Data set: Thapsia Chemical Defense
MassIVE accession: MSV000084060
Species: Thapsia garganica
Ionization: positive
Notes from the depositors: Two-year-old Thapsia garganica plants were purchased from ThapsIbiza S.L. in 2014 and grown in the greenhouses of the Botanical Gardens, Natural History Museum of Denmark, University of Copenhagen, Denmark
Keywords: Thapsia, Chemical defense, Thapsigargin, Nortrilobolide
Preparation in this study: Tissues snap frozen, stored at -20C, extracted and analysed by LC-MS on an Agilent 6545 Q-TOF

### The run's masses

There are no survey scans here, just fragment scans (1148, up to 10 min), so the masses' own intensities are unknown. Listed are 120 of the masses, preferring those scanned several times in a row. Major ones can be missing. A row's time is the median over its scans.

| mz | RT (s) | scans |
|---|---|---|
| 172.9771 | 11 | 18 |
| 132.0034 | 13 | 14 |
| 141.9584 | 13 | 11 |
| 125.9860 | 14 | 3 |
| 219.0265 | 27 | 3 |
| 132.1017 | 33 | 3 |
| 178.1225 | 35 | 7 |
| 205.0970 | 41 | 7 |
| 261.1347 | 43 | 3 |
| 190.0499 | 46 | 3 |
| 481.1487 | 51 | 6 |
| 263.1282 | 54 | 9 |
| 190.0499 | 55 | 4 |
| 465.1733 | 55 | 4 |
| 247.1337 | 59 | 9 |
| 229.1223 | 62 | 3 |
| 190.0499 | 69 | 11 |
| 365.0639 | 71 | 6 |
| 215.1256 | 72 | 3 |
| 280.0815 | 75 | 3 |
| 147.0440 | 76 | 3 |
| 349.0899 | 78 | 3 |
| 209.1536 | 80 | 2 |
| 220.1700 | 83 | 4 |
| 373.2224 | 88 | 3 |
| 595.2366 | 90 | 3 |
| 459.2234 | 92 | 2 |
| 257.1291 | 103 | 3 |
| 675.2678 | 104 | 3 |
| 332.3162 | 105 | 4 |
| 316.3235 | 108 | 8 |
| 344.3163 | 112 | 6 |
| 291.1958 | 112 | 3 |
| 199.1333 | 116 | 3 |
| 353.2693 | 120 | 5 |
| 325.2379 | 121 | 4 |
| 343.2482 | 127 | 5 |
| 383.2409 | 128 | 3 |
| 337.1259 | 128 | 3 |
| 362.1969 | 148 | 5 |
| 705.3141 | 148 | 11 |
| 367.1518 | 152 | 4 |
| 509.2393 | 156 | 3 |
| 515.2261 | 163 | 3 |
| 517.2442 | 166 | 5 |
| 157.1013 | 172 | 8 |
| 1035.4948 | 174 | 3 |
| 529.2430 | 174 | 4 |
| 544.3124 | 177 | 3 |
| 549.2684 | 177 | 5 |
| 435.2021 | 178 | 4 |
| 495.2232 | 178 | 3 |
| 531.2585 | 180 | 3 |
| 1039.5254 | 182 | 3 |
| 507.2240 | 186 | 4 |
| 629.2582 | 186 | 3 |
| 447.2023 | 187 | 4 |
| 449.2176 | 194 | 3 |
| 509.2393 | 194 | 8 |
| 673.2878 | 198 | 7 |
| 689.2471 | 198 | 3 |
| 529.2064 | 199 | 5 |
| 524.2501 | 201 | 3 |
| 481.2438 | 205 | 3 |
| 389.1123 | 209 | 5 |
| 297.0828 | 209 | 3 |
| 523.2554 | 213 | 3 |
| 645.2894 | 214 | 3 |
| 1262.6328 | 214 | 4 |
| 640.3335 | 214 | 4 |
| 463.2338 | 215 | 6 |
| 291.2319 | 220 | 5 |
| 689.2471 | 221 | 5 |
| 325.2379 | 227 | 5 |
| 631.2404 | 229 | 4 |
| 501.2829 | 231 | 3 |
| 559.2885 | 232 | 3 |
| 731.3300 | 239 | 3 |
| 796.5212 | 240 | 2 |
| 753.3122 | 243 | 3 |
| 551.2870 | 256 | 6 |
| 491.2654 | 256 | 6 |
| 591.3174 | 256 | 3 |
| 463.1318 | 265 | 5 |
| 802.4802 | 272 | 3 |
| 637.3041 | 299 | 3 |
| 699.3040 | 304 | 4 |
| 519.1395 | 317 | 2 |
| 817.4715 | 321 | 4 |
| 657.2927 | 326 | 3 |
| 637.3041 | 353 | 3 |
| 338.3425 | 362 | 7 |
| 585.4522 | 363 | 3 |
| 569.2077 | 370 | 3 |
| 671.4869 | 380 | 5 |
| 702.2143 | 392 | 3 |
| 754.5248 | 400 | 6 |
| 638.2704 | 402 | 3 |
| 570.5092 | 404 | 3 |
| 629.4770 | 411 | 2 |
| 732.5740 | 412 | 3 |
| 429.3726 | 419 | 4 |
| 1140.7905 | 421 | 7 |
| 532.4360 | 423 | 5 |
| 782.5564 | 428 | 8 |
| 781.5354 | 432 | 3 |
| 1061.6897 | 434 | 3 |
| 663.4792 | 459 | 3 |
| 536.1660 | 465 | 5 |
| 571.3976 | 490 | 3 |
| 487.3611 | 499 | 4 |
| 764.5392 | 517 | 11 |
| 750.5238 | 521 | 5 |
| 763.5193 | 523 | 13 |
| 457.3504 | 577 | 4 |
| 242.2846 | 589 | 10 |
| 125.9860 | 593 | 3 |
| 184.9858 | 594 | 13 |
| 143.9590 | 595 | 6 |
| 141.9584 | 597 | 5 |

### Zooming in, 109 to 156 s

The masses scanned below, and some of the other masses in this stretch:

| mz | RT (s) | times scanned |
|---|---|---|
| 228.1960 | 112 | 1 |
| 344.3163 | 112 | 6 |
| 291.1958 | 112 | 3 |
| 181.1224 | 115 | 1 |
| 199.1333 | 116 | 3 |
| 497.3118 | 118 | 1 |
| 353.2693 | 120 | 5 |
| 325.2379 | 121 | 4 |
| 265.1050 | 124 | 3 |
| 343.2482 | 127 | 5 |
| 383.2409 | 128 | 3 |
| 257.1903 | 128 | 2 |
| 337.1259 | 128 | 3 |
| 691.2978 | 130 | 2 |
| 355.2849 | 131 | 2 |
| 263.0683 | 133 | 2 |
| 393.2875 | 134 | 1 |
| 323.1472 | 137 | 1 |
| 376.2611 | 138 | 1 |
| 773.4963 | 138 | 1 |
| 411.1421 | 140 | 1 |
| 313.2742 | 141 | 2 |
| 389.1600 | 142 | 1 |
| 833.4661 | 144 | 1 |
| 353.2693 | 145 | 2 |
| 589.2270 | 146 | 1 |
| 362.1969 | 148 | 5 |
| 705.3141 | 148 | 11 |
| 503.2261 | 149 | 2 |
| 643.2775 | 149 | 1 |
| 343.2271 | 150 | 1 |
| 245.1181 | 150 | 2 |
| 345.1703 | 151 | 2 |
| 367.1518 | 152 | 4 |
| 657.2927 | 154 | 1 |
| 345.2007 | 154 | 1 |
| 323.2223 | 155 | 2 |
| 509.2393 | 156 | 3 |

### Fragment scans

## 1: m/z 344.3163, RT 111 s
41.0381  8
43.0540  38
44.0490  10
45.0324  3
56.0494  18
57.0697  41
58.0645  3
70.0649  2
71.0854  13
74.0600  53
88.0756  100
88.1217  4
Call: Ion C20H42NO3+, likely [M+H]+ of C20H41NO3; structure open.
Assigned peaks:
- m/z 88.0756 C4H10NO+
- m/z 74.0600 C3H8NO+
- m/z 71.0854 C5H11+
- m/z 57.0697 C4H9+
- m/z 56.0494 C3H6N+
- m/z 44.0490 C2H6N+
- m/z 43.0540 C3H7+
- m/z 41.0381 C3H5+

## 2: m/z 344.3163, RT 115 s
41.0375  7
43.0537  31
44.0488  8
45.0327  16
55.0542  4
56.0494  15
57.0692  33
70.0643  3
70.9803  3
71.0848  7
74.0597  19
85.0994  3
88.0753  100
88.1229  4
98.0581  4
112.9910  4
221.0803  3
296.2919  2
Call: Ion C20H42NO3+, likely [M+H]+ of C20H41NO3; structure open.
Assigned peaks:
- m/z 88.0753 C4H10NO+
- m/z 74.0597 C3H8NO+
- m/z 71.0848 C5H11+
- m/z 57.0692 C4H9+
- m/z 56.0494 C3H6N+
- m/z 55.0542 C4H7+
- m/z 45.0327 C2H5O+
- m/z 44.0488 C2H6N+
- m/z 43.0537 C3H7+
- m/z 41.0375 C3H5+

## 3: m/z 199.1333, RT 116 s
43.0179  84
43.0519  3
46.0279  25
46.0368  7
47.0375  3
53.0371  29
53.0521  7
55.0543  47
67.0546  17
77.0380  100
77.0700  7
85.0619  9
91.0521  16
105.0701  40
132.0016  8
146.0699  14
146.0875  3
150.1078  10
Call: Tentative composition C11H19O3+.
Assigned peaks:
- m/z 105.0701 C8H9+
- m/z 77.0380 C6H5+
- m/z 67.0546 C5H7+
- m/z 55.0543 C4H7+
- m/z 43.0179 C2H3O+

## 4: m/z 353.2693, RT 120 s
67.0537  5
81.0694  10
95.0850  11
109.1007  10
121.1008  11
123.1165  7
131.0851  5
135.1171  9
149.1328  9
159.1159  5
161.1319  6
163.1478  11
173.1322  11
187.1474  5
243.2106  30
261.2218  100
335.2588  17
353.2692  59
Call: Tentatively the lipid MG 18:3 (C21H36O4, [M+H]+).
Assigned peaks:
- m/z 353.2692 C21H37O4+ (precursor)
- m/z 335.2588 C21H35O3+
- m/z 261.2218 C18H29O+
- m/z 243.2106 C18H27+
- m/z 187.1474 C14H19+
- m/z 173.1322 C13H17+
- m/z 163.1478 C12H19+
- m/z 161.1319 C12H17+
- m/z 159.1159 C12H15+
- m/z 149.1328 C11H17+
- m/z 135.1171 C10H15+
- m/z 131.0851 C10H11+
- m/z 123.1165 C9H15+
- m/z 121.1008 C9H13+
- m/z 109.1007 C8H13+
- m/z 95.0850 C7H11+
- m/z 81.0694 C6H9+
- m/z 67.0537 C5H7+

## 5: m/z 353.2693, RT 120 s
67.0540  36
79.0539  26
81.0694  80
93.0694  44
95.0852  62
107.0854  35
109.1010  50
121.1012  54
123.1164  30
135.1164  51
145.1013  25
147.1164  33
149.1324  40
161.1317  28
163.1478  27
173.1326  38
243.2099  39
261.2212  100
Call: Tentatively the lipid MG 18:3 (C21H36O4, [M+H]+).
Assigned peaks:
- m/z 261.2212 C18H29O+
- m/z 243.2099 C18H27+
- m/z 173.1326 C13H17+
- m/z 163.1478 C12H19+
- m/z 161.1317 C12H17+
- m/z 149.1324 C11H17+
- m/z 147.1164 C11H15+
- m/z 145.1013 C11H13+
- m/z 135.1164 C10H15+
- m/z 123.1164 C9H15+
- m/z 121.1012 C9H13+
- m/z 109.1010 C8H13+
- m/z 107.0854 C8H11+
- m/z 95.0852 C7H11+
- m/z 93.0694 C7H9+
- m/z 81.0694 C6H9+
- m/z 79.0539 C6H7+
- m/z 67.0540 C5H7+

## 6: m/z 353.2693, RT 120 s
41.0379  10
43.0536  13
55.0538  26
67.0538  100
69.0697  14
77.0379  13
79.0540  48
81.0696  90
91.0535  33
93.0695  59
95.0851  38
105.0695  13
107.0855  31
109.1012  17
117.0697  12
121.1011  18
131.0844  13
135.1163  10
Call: Probably MG 18:3, C21H36O4, as [M+H]+.
Assigned peaks:
- m/z 135.1163 C10H15+
- m/z 131.0844 C10H11+
- m/z 121.1011 C9H13+
- m/z 117.0697 C9H9+
- m/z 109.1012 C8H13+
- m/z 107.0855 C8H11+
- m/z 105.0695 C8H9+
- m/z 95.0851 C7H11+
- m/z 93.0695 C7H9+
- m/z 91.0535 C7H7+
- m/z 81.0696 C6H9+
- m/z 79.0540 C6H7+
- m/z 77.0379 C6H5+
- m/z 69.0697 C5H9+
- m/z 67.0538 C5H7+
- m/z 55.0538 C4H7+
- m/z 43.0536 C3H7+
- m/z 41.0379 C3H5+

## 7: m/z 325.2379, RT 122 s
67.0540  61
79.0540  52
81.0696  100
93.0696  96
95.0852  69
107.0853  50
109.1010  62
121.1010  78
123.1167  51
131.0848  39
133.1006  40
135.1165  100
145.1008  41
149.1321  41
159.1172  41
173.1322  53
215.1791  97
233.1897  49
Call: The ion is C19H33O4+.
Assigned peaks:
- m/z 233.1897 C16H25O+
- m/z 215.1791 C16H23+
- m/z 173.1322 C13H17+
- m/z 159.1172 C12H15+
- m/z 149.1321 C11H17+
- m/z 145.1008 C11H13+
- m/z 135.1165 C10H15+
- m/z 133.1006 C10H13+
- m/z 131.0848 C10H11+
- m/z 123.1167 C9H15+
- m/z 121.1010 C9H13+
- m/z 109.1010 C8H13+
- m/z 107.0853 C8H11+
- m/z 95.0852 C7H11+
- m/z 93.0696 C7H9+
- m/z 81.0696 C6H9+
- m/z 79.0540 C6H7+
- m/z 67.0540 C5H7+

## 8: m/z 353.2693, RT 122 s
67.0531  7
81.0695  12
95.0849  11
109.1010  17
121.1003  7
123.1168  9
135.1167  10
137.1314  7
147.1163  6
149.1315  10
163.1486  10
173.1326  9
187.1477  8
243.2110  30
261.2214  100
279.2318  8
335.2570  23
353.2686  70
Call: Tentatively the lipid MG 18:3 (C21H36O4, [M+H]+).
Assigned peaks:
- m/z 353.2686 C21H37O4+ (precursor)
- m/z 335.2570 C21H35O3+
- m/z 279.2318 C18H31O2+
- m/z 261.2214 C18H29O+
- m/z 243.2110 C18H27+
- m/z 187.1477 C14H19+
- m/z 173.1326 C13H17+
- m/z 163.1486 C12H19+
- m/z 149.1315 C11H17+
- m/z 147.1163 C11H15+
- m/z 137.1314 C10H17+
- m/z 135.1167 C10H15+
- m/z 123.1168 C9H15+
- m/z 121.1003 C9H13+
- m/z 109.1010 C8H13+
- m/z 95.0849 C7H11+
- m/z 81.0695 C6H9+
- m/z 67.0531 C5H7+

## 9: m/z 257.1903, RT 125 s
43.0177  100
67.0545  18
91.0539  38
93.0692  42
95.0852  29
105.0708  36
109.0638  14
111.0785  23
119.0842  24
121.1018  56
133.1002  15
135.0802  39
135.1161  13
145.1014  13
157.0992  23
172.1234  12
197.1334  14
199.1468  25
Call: The ion is C18H25O+.
Assigned peaks:
- m/z 199.1468 C15H19+
- m/z 172.1234 C13H16+•
- m/z 145.1014 C11H13+
- m/z 135.1161 C10H15+
- m/z 135.0802 C9H11O+
- m/z 133.1002 C10H13+
- m/z 121.1018 C9H13+
- m/z 119.0842 C9H11+
- m/z 109.0638 C7H9O+
- m/z 95.0852 C7H11+
- m/z 93.0692 C7H9+
- m/z 91.0539 C7H7+
- m/z 67.0545 C5H7+
- m/z 43.0177 C2H3O+
Ranked candidates:
- CC(=O)C=CC=C(C)C=CC1=C(C)C=CCC1(C)C as [M+H]+ (in silico), p=0.10
- CC(=O)C=CC=C(C)C=CC1=C(C)C(O)CCC1(C)C as [M+H-H2O]+, p=0.09
- something else, p=0.81

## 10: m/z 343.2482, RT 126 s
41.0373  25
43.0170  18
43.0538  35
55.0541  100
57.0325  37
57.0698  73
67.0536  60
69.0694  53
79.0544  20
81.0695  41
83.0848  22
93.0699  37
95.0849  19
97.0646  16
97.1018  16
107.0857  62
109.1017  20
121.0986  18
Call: Ion C19H35O5+, likely [M+H]+ of C19H34O5; structure open. This scan alone may not settle the call.
Assigned peaks:
- m/z 109.1017 C8H13+
- m/z 107.0857 C8H11+
- m/z 97.1018 C7H13+
- m/z 97.0646 C6H9O+
- m/z 95.0849 C7H11+
- m/z 93.0699 C7H9+
- m/z 83.0848 C6H11+
- m/z 81.0695 C6H9+
- m/z 79.0544 C6H7+
- m/z 69.0694 C5H9+
- m/z 67.0536 C5H7+
- m/z 57.0698 C4H9+
- m/z 57.0325 C3H5O+
- m/z 55.0541 C4H7+
- m/z 43.0538 C3H7+
- m/z 43.0170 C2H3O+
- m/z 41.0373 C3H5+

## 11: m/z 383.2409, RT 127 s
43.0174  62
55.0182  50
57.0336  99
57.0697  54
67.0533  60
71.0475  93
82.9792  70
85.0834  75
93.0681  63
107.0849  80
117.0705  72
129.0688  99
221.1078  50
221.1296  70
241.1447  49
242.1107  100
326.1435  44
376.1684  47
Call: Low-mass fragments fit 117.0705 C9H9+, 107.0849 C8H11+, 57.0697 C4H9+, 57.0336 C3H5O+, 55.0182 C3H3O+, 43.0174 C2H3O+.

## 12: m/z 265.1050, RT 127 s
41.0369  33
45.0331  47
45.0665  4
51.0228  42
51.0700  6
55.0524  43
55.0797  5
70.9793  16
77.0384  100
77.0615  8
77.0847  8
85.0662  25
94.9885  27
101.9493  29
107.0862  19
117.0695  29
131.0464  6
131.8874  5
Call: Tentative composition C12H18NaO5+. This scan alone may not settle the call.
Assigned peaks:
- m/z 131.0464 C7H8NaO+
- m/z 117.0695 C9H9+
- m/z 107.0862 C8H11+
- m/z 77.0384 C6H5+
- m/z 51.0228 C4H3+
- m/z 45.0331 C2H5O+

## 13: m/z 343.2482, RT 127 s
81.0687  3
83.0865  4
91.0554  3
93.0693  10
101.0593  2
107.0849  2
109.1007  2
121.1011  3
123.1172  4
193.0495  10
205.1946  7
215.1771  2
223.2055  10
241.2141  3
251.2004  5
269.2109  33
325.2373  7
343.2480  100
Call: Ion C19H35O5+, likely [M+H]+ of C19H34O5; structure open. This scan alone may not settle the call.
Assigned peaks:
- m/z 343.2480 C19H35O5+ (precursor)
- m/z 325.2373 C19H33O4+
- m/z 269.2109 C16H29O3+
- m/z 251.2004 C16H27O2+
- m/z 241.2141 C15H29O2+
- m/z 223.2055 C15H27O+
- m/z 205.1946 C15H25+
- m/z 123.1172 C9H15+
- m/z 121.1011 C9H13+
- m/z 109.1007 C8H13+
- m/z 107.0849 C8H11+
- m/z 101.0593 C5H9O2+
- m/z 93.0693 C7H9+
- m/z 81.0687 C6H9+

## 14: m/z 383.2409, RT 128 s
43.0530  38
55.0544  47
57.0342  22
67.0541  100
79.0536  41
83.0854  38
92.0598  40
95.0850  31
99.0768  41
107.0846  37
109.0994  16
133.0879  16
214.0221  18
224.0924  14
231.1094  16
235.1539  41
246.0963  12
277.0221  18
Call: Tentatively the lipid MG 16:1;O2 (C19H36O6, [M+Na]+). This ion alone may not settle the call.
Assigned peaks:
- m/z 235.1539 C11H23O5+
- m/z 107.0846 C8H11+
- m/z 95.0850 C7H11+
- m/z 83.0854 C6H11+
- m/z 79.0536 C6H7+
- m/z 67.0541 C5H7+
- m/z 57.0342 C3H5O+
- m/z 55.0544 C4H7+
- m/z 43.0530 C3H7+

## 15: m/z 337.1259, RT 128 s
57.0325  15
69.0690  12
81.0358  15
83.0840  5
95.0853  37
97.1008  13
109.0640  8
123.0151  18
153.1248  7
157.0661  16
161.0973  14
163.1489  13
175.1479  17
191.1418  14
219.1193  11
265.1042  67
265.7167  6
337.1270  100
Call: Tentative composition C15H22NaO7+.
Assigned peaks:
- m/z 337.1270 C15H22NaO7+ (precursor)
- m/z 265.1042 C12H18NaO5+
- m/z 191.1418 C13H19O+
- m/z 175.1479 C13H19+
- m/z 153.1248 C8H18NaO+
- m/z 109.0640 C7H9O+
- m/z 97.1008 C7H13+
- m/z 95.0853 C7H11+
- m/z 69.0690 C5H9+
- m/z 57.0325 C3H5O+
Ranked candidates for C15H22O7 [M+Na]+:
- C=CC(=O)OC(CCCC)(CCC(=O)O)C(=O)OCC1CO1, p=0.05
- C=CC(=O)OC(CCCCC)(CC(=O)O)C(=O)OCC1CO1, p=0.04
- C=CC(=O)OC(CCCC)(C(=O)OCC1CO1)C(C)C(=O)O, p=0.04
- C=CC(=O)OCCC(C)(CCCC(=O)O)C(=O)OCC1CO1, p=0.03
- C=CC(=O)OC(CCC)(CCCC(=O)O)C(=O)OCC1CO1, p=0.03
- something else, p=0.81

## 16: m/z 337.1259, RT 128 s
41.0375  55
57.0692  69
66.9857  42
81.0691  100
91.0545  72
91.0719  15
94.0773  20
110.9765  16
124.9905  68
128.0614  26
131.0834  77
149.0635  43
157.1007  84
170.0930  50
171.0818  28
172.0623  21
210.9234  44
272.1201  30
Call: Ion C15H22NaO7+, likely [M+Na]+ of C15H22O7; structure open. This scan alone may not settle the call.
Assigned peaks:
- m/z 157.1007 C12H13+
- m/z 128.0614 C10H8+•
- m/z 91.0545 C7H7+
- m/z 81.0691 C6H9+
- m/z 57.0692 C4H9+
- m/z 41.0375 C3H5+

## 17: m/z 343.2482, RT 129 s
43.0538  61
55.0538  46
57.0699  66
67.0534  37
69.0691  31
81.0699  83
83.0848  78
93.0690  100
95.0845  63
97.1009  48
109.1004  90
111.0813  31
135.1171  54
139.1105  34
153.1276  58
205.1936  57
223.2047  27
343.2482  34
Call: Ion C19H35O5+, likely [M+H]+ of C19H34O5; structure open.
Assigned peaks:
- m/z 343.2482 C19H35O5+ (precursor)
- m/z 223.2047 C15H27O+
- m/z 205.1936 C15H25+
- m/z 153.1276 C10H17O+
- m/z 139.1105 C9H15O+
- m/z 135.1171 C10H15+
- m/z 111.0813 C7H11O+
- m/z 109.1004 C8H13+
- m/z 97.1009 C7H13+
- m/z 95.0845 C7H11+
- m/z 93.0690 C7H9+
- m/z 83.0848 C6H11+
- m/z 81.0699 C6H9+
- m/z 69.0691 C5H9+
- m/z 67.0534 C5H7+
- m/z 57.0699 C4H9+
- m/z 55.0538 C4H7+
- m/z 43.0538 C3H7+

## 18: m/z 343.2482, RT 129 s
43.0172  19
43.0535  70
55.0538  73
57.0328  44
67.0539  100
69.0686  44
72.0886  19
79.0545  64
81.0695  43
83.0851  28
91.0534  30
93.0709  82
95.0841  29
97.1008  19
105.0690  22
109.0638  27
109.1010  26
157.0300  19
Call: The ion is C19H35O5+. This scan alone may not settle the call.
Assigned peaks:
- m/z 109.1010 C8H13+
- m/z 109.0638 C7H9O+
- m/z 105.0690 C8H9+
- m/z 97.1008 C7H13+
- m/z 95.0841 C7H11+
- m/z 91.0534 C7H7+
- m/z 83.0851 C6H11+
- m/z 81.0695 C6H9+
- m/z 79.0545 C6H7+
- m/z 69.0686 C5H9+
- m/z 67.0539 C5H7+
- m/z 57.0328 C3H5O+
- m/z 55.0538 C4H7+
- m/z 43.0535 C3H7+
- m/z 43.0172 C2H3O+

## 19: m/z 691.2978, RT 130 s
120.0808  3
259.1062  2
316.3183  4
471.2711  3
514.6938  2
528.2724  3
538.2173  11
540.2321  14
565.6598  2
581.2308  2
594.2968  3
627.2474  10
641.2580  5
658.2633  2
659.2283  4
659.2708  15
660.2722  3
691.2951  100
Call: Ion C36H43N4O10+, likely [M+H]+ of C36H42N4O10; structure open. This scan alone may not settle the call.
Assigned peaks:
- m/z 691.2951 C36H43N4O10+ (precursor)
- m/z 659.2708 C35H39N4O9+
- m/z 658.2633 C35H38N4O9+•
- m/z 641.2580 C35H37N4O8+
- m/z 627.2474 C34H35N4O8+
- m/z 581.2308 C34H33N2O7+
- m/z 540.2321 C28H34N3O8+
- m/z 259.1062 C14H15N2O3+
- m/z 120.0808 C8H10N+
Ranked candidates for C36H42N4O10 [M+H]+:
- COC(=O)CCC1C(=C2c3[nH]c(Cc4[nH]c(C=O)c(C)c4CCO)c(C)c3C(=O)C2C(=O)OC)N=C(C=C2NC(=O)C(C(O)CO)=C2C)C1C (in silico), p=0.12
- something else, p=0.88

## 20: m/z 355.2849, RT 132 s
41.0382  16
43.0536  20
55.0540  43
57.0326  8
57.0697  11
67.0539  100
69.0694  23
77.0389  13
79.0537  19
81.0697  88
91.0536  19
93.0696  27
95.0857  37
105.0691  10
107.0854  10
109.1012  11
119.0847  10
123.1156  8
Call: Tentative: MG 18:2 (C21H38O4, [M+H]+).
Assigned peaks:
- m/z 119.0847 C9H11+
- m/z 109.1012 C8H13+
- m/z 107.0854 C8H11+
- m/z 105.0691 C8H9+
- m/z 95.0857 C7H11+
- m/z 93.0696 C7H9+
- m/z 91.0536 C7H7+
- m/z 81.0697 C6H9+
- m/z 79.0537 C6H7+
- m/z 69.0694 C5H9+
- m/z 67.0539 C5H7+
- m/z 57.0697 C4H9+
- m/z 57.0326 C3H5O+
- m/z 55.0540 C4H7+

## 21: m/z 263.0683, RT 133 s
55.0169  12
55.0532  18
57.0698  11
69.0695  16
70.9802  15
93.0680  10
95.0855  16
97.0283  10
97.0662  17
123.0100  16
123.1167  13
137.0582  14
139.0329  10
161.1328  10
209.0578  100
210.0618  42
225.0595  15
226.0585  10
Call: Tentative composition C15H12NaO3+. This scan alone may not settle the call.

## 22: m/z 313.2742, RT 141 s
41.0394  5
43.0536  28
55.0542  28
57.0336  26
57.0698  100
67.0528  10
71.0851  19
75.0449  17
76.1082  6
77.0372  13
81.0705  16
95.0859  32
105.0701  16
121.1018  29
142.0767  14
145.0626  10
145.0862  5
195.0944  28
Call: Ion C19H37O3+, likely [M+H]+ of C19H36O3; structure open.
Assigned peaks:
- m/z 145.0862 C7H13O3+
- m/z 121.1018 C9H13+
- m/z 105.0701 C8H9+
- m/z 95.0859 C7H11+
- m/z 81.0705 C6H9+
- m/z 77.0372 C6H5+
- m/z 75.0449 C3H7O2+
- m/z 71.0851 C5H11+
- m/z 57.0698 C4H9+
- m/z 57.0336 C3H5O+
- m/z 55.0542 C4H7+
- m/z 43.0536 C3H7+
- m/z 41.0394 C3H5+

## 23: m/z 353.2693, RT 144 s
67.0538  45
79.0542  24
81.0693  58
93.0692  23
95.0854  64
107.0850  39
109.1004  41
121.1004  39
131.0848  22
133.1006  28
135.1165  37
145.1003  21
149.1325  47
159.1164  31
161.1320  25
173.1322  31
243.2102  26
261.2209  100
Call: Tentatively the lipid MG 18:3 (C21H36O4, [M+H]+).
Assigned peaks:
- m/z 261.2209 C18H29O+
- m/z 243.2102 C18H27+
- m/z 173.1322 C13H17+
- m/z 161.1320 C12H17+
- m/z 159.1164 C12H15+
- m/z 149.1325 C11H17+
- m/z 145.1003 C11H13+
- m/z 135.1165 C10H15+
- m/z 133.1006 C10H13+
- m/z 131.0848 C10H11+
- m/z 121.1004 C9H13+
- m/z 109.1004 C8H13+
- m/z 107.0850 C8H11+
- m/z 95.0854 C7H11+
- m/z 93.0692 C7H9+
- m/z 81.0693 C6H9+
- m/z 79.0542 C6H7+
- m/z 67.0538 C5H7+

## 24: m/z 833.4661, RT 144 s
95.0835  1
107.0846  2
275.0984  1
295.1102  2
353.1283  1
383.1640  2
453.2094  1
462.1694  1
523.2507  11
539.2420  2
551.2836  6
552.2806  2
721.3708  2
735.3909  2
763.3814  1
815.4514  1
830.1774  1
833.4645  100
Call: Losses from the precursor: H2O to 815.4514.

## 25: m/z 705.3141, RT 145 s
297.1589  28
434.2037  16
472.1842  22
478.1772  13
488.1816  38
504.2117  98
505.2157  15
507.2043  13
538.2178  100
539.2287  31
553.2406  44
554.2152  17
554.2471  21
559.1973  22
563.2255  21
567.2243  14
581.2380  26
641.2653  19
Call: Candidate ion formulas, none certain: C38H49N4O5S2+ 0.25.

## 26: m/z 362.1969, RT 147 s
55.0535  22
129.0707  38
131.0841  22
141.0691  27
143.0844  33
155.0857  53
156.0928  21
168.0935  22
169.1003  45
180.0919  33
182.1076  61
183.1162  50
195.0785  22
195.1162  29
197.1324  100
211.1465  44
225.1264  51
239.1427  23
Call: Likely calcium adduct ion: CaC16H34O6+.

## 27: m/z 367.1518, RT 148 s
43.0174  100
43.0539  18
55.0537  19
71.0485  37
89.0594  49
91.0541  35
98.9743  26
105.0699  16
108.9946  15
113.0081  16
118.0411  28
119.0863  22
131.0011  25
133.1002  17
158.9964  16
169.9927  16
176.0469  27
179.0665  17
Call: Tentative composition C20H24NaO5+.
Assigned peaks:
- m/z 179.0665 C8H12NaO3+
- m/z 176.0469 C10H8O3+•
- m/z 133.1002 C10H13+
- m/z 119.0863 C9H11+
- m/z 118.0411 C8H6O+•
- m/z 105.0699 C8H9+
- m/z 91.0541 C7H7+
- m/z 71.0485 C4H7O+
- m/z 55.0537 C4H7+
- m/z 43.0539 C3H7+
- m/z 43.0174 C2H3O+

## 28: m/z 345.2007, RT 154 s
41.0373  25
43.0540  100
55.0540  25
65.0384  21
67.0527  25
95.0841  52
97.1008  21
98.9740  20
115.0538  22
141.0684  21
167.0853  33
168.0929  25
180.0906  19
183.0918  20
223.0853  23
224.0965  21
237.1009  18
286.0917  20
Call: Low-mass fragments fit 115.0538 C9H7+, 97.1008 C7H13+, 65.0384 C5H5+, 55.0540 C4H7+, 43.0540 C3H7+, 41.0373 C3H5+.

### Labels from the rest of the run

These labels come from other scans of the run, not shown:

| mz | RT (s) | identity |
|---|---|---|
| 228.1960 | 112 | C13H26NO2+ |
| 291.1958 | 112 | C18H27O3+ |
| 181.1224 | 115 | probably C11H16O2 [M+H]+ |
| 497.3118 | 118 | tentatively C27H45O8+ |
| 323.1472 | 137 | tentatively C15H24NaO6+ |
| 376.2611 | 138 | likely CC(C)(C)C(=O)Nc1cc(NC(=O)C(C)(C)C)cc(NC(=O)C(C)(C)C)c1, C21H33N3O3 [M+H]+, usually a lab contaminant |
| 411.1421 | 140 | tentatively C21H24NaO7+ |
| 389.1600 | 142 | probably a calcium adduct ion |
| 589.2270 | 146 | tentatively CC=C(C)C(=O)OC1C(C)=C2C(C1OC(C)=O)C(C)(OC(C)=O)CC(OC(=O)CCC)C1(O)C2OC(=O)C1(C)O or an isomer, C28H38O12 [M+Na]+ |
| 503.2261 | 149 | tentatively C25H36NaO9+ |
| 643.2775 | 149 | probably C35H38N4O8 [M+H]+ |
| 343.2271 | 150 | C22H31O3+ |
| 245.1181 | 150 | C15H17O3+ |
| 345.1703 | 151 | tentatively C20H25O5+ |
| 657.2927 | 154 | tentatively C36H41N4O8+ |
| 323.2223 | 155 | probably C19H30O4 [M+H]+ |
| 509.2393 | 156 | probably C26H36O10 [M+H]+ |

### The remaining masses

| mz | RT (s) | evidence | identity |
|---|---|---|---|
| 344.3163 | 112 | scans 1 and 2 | probably C20H41NO3 [M+H]+ |
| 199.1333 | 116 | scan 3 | tentatively C11H19O3+ |
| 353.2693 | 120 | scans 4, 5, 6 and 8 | likely MG 18:3, C21H36O4 [M+H]+ |
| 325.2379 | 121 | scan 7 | C19H33O4+ |
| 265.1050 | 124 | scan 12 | tentatively C12H18NaO5+ |
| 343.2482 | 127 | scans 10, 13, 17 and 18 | probably C19H34O5 [M+H]+ |
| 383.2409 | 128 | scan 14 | tentatively MG 16:1;O2, C19H36O6 [M+Na]+ |
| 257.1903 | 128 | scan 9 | C18H25O+ |
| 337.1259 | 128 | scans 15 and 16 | probably C15H22O7 [M+Na]+ |
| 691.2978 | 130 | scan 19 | probably C36H42N4O10 [M+H]+ |
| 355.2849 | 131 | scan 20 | tentatively MG 18:2 or an isomer, C21H38O4 [M+H]+ |
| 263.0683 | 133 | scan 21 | tentatively C15H12NaO3+ |
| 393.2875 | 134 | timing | probably [M+NH4]+ of the molecule that gives 376.2611 (C21H33N3O3), usually a lab contaminant |
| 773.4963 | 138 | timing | probably [2M+Na]+ of the molecule that gives 376.2611 (C21H33N3O3), usually a lab contaminant |
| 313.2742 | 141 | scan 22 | probably C19H36O3 [M+H]+ |
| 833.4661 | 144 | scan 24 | no label |
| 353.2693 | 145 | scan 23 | tentatively MG 18:3, C21H36O4 [M+H]+ |
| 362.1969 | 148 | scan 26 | probably a calcium adduct ion |
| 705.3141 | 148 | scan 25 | no label |
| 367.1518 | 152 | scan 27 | tentatively C20H24NaO5+ |
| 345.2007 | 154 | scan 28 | no label |

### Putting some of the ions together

- At 138 s, 3 masses probably come from one molecule, likely CC(C)(C)C(=O)Nc1cc(NC(=O)C(C)(C)C)cc(NC(=O)C(C)(C)C)c1 (C21H33N3O3), usually a lab contaminant: 376.2611 [M+H]+, 393.2875 [M+NH4]+ and 773.4963 [2M+Na]+.